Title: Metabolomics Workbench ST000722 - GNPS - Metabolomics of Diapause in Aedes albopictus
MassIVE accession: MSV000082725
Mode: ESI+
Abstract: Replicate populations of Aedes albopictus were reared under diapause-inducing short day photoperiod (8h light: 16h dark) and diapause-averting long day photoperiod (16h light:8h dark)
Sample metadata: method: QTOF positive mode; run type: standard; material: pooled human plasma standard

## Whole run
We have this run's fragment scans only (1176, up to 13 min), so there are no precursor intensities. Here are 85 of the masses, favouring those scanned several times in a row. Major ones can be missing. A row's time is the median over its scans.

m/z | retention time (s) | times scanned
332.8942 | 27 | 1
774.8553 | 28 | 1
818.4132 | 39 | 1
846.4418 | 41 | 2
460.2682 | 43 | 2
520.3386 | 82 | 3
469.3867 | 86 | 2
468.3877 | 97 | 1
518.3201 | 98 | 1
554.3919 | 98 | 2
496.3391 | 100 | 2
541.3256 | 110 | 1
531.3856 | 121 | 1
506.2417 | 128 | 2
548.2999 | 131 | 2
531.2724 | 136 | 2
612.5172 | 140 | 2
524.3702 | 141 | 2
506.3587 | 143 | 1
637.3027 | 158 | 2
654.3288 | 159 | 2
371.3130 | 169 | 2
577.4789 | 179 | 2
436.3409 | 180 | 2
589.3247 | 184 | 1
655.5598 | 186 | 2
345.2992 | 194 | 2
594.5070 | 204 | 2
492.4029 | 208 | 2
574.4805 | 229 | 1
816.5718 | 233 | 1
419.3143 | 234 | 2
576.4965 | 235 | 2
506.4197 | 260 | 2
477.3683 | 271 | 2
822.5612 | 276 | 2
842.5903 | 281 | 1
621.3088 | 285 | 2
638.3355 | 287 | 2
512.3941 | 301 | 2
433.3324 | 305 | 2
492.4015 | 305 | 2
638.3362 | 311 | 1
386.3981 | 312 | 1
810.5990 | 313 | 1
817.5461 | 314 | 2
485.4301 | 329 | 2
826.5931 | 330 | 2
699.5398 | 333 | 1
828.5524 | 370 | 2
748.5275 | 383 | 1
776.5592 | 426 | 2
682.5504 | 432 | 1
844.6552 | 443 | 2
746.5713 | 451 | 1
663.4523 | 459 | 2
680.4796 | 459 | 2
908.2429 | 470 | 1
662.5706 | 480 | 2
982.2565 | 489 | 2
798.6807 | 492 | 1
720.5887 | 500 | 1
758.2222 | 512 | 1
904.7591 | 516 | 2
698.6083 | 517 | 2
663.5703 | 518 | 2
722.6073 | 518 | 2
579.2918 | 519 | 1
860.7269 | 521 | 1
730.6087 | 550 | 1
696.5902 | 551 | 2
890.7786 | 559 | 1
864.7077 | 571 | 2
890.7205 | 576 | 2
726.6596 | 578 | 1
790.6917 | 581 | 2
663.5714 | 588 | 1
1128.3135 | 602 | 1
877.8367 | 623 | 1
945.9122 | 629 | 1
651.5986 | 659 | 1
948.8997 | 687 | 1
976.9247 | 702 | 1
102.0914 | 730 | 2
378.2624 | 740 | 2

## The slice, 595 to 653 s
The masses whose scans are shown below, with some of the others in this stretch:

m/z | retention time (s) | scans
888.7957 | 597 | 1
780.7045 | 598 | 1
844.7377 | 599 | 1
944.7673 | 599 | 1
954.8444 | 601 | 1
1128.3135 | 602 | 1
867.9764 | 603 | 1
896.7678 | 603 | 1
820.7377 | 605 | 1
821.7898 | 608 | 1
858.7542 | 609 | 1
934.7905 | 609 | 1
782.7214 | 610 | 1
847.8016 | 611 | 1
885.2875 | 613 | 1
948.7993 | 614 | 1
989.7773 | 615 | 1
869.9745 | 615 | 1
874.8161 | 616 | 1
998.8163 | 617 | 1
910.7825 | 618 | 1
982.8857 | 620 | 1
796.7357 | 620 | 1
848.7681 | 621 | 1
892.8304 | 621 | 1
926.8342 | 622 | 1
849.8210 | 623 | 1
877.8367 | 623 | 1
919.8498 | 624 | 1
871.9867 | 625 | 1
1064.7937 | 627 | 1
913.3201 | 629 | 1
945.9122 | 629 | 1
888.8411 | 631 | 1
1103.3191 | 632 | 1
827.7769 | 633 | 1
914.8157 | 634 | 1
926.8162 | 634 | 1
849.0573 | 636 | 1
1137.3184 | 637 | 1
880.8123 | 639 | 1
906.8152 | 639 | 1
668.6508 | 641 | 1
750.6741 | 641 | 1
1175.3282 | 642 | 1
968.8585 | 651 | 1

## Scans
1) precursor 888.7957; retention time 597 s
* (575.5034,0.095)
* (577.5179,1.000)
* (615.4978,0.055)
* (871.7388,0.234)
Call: Ion C56H106NO6+, likely [M+NH4]+ of C56H102O6; structure open. (p = 0.91).
Peak formulas, by exact mass: 577.5179 C37H69O4+; 575.5034 C37H67O4+

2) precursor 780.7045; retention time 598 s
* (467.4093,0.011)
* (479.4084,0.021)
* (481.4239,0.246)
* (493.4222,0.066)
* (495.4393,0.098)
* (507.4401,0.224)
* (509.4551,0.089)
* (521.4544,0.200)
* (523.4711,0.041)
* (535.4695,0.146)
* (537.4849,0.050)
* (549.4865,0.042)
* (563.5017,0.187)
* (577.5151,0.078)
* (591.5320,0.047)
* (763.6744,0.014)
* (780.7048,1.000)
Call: [M+NH4]+ of TG 45:1, C48H90O6 (rule-based lipid annotation). Only the total of carbons and double bonds is known.
Peak formulas, by exact mass: 780.7048 precursor; 591.5320 C38H71O4+; 577.5151 C37H69O4+; 563.5017 C36H67O4+; 549.4865 C35H65O4+; 537.4849 C34H65O4+; 535.4695 C34H63O4+; 523.4711 C33H63O4+; 521.4544 C33H61O4+; 509.4551 C32H61O4+; 507.4401 C32H59O4+; 495.4393 C31H59O4+; 493.4222 C31H57O4+; 481.4239 C30H57O4+; 479.4084 C30H55O4+; 467.4093 C29H55O4+

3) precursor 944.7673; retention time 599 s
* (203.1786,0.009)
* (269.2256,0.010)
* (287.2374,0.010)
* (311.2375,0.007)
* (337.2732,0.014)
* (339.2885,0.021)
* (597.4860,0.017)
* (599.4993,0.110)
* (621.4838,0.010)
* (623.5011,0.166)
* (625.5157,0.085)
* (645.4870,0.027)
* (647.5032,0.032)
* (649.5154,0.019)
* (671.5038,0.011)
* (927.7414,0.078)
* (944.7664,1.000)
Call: Lipid: TG 58:10 (C61H98O6, [M+NH4]+).
Peak formulas, by exact mass: 944.7664 precursor; 927.7414 C61H99O6+; 671.5038 C45H67O4+; 649.5154 C43H69O4+; 647.5032 C43H67O4+; 645.4870 C43H65O4+; 625.5157 C41H69O4+; 623.5011 C41H67O4+; 621.4838 C41H65O4+; 599.4993 C39H67O4+; 597.4860 C39H65O4+; 339.2885 C21H39O3+; 337.2732 C21H37O3+; 311.2375 C22H31O+; 287.2374 C20H31O+; 269.2256 C20H29+; 203.1786 C15H23+

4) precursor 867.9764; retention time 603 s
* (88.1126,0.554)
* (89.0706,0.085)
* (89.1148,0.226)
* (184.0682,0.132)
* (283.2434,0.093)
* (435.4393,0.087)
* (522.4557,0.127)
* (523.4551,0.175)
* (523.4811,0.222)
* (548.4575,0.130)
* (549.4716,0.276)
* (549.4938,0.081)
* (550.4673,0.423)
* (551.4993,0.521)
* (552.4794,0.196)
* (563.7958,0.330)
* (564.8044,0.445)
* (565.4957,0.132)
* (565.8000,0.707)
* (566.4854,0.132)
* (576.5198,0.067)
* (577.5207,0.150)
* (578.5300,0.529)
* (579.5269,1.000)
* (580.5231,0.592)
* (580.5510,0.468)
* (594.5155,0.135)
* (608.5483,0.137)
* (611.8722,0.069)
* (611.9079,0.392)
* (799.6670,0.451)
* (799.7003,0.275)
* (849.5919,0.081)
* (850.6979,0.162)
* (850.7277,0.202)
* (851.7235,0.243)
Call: Low-mass fragments fit 89.0706 C3H9N2O+, 88.1126 C5H14N+.

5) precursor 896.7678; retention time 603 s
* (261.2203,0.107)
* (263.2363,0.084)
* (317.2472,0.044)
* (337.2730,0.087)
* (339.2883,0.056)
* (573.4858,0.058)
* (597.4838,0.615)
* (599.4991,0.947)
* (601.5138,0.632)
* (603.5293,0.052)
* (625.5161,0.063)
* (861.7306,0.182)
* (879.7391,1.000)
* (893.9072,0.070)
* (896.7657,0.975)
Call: Lipid: TG 54:6 (C57H98O6, [M+NH4]+). Only the total of carbons and double bonds is known.
Peak formulas, by exact mass: 896.7657 precursor; 879.7391 C57H99O6+; 861.7306 C57H97O5+; 625.5161 C41H69O4+; 599.4991 C39H67O4+; 597.4838 C39H65O4+; 573.4858 C37H65O4+; 339.2883 C21H39O3+; 337.2730 C21H37O3+; 317.2472 C21H33O2+; 263.2363 C18H31O+; 261.2203 C18H29O+

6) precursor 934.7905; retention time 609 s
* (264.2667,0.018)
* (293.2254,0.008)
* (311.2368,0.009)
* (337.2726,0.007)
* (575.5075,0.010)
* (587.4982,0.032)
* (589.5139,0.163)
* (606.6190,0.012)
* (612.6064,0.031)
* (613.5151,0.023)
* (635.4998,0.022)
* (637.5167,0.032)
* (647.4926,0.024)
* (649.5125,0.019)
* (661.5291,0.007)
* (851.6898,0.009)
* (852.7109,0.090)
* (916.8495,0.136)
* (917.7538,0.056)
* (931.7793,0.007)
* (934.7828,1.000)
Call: The ion is C60H104NO6+.

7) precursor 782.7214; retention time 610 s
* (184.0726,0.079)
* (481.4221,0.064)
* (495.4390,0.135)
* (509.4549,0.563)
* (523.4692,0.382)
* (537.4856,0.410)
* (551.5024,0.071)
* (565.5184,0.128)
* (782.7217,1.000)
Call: Lipid: TG 45:0 (C48H92O6, [M+NH4]+).
Peak formulas, by exact mass: 782.7217 precursor; 565.5184 C36H69O4+; 551.5024 C35H67O4+; 537.4856 C34H65O4+; 523.4692 C33H63O4+; 509.4549 C32H61O4+; 495.4390 C31H59O4+; 481.4221 C30H57O4+

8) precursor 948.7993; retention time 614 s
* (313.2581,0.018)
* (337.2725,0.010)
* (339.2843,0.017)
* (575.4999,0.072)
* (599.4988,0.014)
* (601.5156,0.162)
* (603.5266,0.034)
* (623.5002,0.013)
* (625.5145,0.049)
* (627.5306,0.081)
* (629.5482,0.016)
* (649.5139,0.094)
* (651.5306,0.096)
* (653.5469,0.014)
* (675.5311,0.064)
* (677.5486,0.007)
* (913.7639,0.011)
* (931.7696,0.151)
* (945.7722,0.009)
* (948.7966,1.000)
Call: triacylglycerol; TG 58:8; C61H102O6; [M+NH4]+.
Peak formulas, by exact mass: 948.7966 precursor; 931.7696 C61H103O6+; 913.7639 C61H101O5+; 677.5486 C45H73O4+; 675.5311 C45H71O4+; 653.5469 C43H73O4+; 651.5306 C43H71O4+; 649.5139 C43H69O4+; 629.5482 C41H73O4+; 627.5306 C41H71O4+; 625.5145 C41H69O4+; 623.5002 C41H67O4+; 601.5156 C39H69O4+; 599.4988 C39H67O4+; 575.4999 C37H67O4+; 337.2725 C21H37O3+

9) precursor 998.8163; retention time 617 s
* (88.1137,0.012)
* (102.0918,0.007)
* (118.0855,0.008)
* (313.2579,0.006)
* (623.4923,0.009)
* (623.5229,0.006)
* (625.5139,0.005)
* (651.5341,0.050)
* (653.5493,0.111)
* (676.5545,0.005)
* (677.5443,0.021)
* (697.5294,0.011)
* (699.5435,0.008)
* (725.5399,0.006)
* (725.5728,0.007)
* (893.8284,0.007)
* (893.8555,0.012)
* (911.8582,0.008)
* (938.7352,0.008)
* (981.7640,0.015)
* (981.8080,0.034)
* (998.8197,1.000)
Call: Ion formula probably C65H108NO6+. (p = 0.69).
Peak formulas, by exact mass: 998.8197 precursor; 981.8080 C65H107NO5+•; 653.5493 C43H73O4+; 651.5341 C43H71O4+; 623.5229 C38H71O6+

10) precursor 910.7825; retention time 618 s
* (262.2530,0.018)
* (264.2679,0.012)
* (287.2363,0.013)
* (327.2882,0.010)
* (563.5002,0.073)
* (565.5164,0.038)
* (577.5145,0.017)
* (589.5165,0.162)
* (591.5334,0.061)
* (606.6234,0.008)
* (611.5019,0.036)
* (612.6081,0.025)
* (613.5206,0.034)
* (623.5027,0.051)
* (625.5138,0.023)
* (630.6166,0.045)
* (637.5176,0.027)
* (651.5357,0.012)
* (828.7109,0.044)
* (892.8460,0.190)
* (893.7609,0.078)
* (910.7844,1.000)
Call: The ion is C58H104NO6+. (p = 0.99). Likely class: Glycerolipids.
Peak formulas, by exact mass: 910.7844 precursor; 893.7609 C58H101O6+; 828.7109 C52H94NO6+; 651.5357 C43H71O4+; 637.5176 C42H69O4+; 630.6166 C42H80NO2+; 623.5027 C41H67O4+; 613.5206 C40H69O4+; 612.6081 C42H78NO+; 611.5019 C40H67O4+; 591.5334 C38H71O4+; 589.5165 C38H69O4+; 577.5145 C37H69O4+; 565.5164 C36H69O4+; 563.5002 C36H67O4+; 327.2882 C20H39O3+; 287.2363 C20H31O+; 264.2679 C18H34N+; 262.2530 C18H32N+

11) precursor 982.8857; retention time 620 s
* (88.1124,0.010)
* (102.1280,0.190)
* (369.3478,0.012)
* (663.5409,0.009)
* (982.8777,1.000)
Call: Ion formula probably C63H116NO6+. (p = 0.72)

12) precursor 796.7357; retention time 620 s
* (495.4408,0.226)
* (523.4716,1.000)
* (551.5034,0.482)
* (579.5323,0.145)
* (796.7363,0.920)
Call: [M+NH4]+ of TG 46:0, C49H94O6 (rule-based lipid annotation). Only the total of carbons and double bonds is known.
Peak formulas, by exact mass: 796.7363 precursor; 579.5323 C37H71O4+; 551.5034 C35H67O4+; 523.4716 C33H63O4+; 495.4408 C31H59O4+

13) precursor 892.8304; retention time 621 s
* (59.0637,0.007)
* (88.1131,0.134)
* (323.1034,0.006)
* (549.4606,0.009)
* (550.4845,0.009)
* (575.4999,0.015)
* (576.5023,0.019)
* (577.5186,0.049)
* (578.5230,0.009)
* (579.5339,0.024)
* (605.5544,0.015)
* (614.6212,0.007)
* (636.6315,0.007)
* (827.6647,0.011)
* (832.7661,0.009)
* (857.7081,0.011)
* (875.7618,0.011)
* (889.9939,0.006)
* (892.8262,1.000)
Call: The ion is C56H110NO6+. This scan alone may not settle the call.

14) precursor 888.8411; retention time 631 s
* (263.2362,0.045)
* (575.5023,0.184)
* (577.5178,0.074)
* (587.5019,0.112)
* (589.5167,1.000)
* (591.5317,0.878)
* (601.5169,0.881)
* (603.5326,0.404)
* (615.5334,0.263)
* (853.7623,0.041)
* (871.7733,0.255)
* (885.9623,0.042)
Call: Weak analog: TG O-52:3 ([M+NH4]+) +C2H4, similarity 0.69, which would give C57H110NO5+.

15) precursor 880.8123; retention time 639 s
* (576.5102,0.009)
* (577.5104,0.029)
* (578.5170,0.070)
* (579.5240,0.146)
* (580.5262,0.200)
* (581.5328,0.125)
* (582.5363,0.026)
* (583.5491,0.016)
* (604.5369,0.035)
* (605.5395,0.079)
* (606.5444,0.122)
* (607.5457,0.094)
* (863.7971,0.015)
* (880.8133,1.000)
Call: Ion formula probably C55H108NO6+. What was isolated is the M+2 isotope of that ion. (p = 0.64)

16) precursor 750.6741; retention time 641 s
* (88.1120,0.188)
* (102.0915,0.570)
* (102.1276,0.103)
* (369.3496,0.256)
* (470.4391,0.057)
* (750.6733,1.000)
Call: Low-mass fragments fit 102.1276 C6H16N+, 102.0915 C5H12NO+, 88.1120 C5H14N+. Tentative formulas, best first: C50H88NO3+ 0.80.

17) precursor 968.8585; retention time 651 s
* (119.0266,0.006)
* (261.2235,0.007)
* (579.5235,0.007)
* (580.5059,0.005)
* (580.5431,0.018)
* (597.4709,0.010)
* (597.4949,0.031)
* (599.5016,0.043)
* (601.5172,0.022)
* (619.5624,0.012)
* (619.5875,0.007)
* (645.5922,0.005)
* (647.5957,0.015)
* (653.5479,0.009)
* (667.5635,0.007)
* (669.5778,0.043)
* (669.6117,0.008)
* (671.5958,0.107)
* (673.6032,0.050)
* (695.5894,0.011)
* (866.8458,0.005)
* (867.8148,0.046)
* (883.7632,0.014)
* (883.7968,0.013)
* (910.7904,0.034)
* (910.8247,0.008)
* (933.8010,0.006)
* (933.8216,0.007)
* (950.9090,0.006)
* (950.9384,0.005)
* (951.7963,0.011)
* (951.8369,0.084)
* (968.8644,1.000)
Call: Ion formula probably C62H114NO6+. (p = 0.84).
Peak formulas, by exact mass: 968.8644 precursor; 951.8369 C62H111O6+; 933.8216 C62H109O5+; 910.8247 C59H108NO5+; 883.7968 C57H105NO5+•; 883.7632 C56H101NO6+•; 867.8148 C58H107O4+; 671.5958 C44H79O4+; 669.5778 C44H77O4+; 667.5635 C44H75O4+; 653.5479 C43H73O4+; 647.5957 C42H79O4+; 619.5624 C40H75O4+; 601.5172 C39H69O4+; 599.5016 C39H67O4+; 580.5431 C40H70NO+; 580.5059 C39H66NO2+

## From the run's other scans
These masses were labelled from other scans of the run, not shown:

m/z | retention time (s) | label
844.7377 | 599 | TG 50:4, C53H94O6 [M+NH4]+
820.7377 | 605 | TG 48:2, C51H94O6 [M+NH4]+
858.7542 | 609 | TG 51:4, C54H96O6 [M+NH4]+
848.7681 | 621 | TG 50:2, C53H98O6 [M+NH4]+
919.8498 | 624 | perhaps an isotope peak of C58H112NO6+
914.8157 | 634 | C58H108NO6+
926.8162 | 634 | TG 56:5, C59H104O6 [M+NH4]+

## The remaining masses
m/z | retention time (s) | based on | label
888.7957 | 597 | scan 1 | probably C56H102O6 [M+NH4]+
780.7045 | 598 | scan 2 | TG 45:1, C48H90O6 [M+NH4]+
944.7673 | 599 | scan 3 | TG 58:10, C61H98O6 [M+NH4]+
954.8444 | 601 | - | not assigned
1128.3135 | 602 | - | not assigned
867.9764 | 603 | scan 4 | not assigned
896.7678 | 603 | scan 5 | TG 54:6, C57H98O6 [M+NH4]+
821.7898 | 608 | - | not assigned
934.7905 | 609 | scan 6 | probably C60H104NO6+
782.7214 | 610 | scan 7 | TG 45:0, C48H92O6 [M+NH4]+
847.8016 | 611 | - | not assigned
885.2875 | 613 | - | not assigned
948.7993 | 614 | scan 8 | TG 58:8, C61H102O6 [M+NH4]+
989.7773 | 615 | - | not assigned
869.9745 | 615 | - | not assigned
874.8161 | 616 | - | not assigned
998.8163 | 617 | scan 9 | tentatively C65H108NO6+
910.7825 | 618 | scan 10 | C58H104NO6+
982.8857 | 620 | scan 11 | tentatively C63H116NO6+
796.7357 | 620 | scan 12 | TG 46:0, C49H94O6 [M+NH4]+
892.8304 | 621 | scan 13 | probably C56H110NO6+
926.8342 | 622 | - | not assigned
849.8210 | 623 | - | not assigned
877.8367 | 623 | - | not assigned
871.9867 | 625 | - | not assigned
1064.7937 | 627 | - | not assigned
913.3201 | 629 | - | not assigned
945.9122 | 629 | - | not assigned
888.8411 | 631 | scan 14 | not assigned
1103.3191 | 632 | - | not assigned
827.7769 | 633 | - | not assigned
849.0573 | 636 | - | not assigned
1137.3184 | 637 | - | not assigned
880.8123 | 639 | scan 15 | perhaps an isotope peak of C55H108NO6+
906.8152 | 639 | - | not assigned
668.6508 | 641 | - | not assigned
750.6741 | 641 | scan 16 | not assigned
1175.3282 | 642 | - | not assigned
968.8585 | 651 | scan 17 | tentatively C62H114NO6+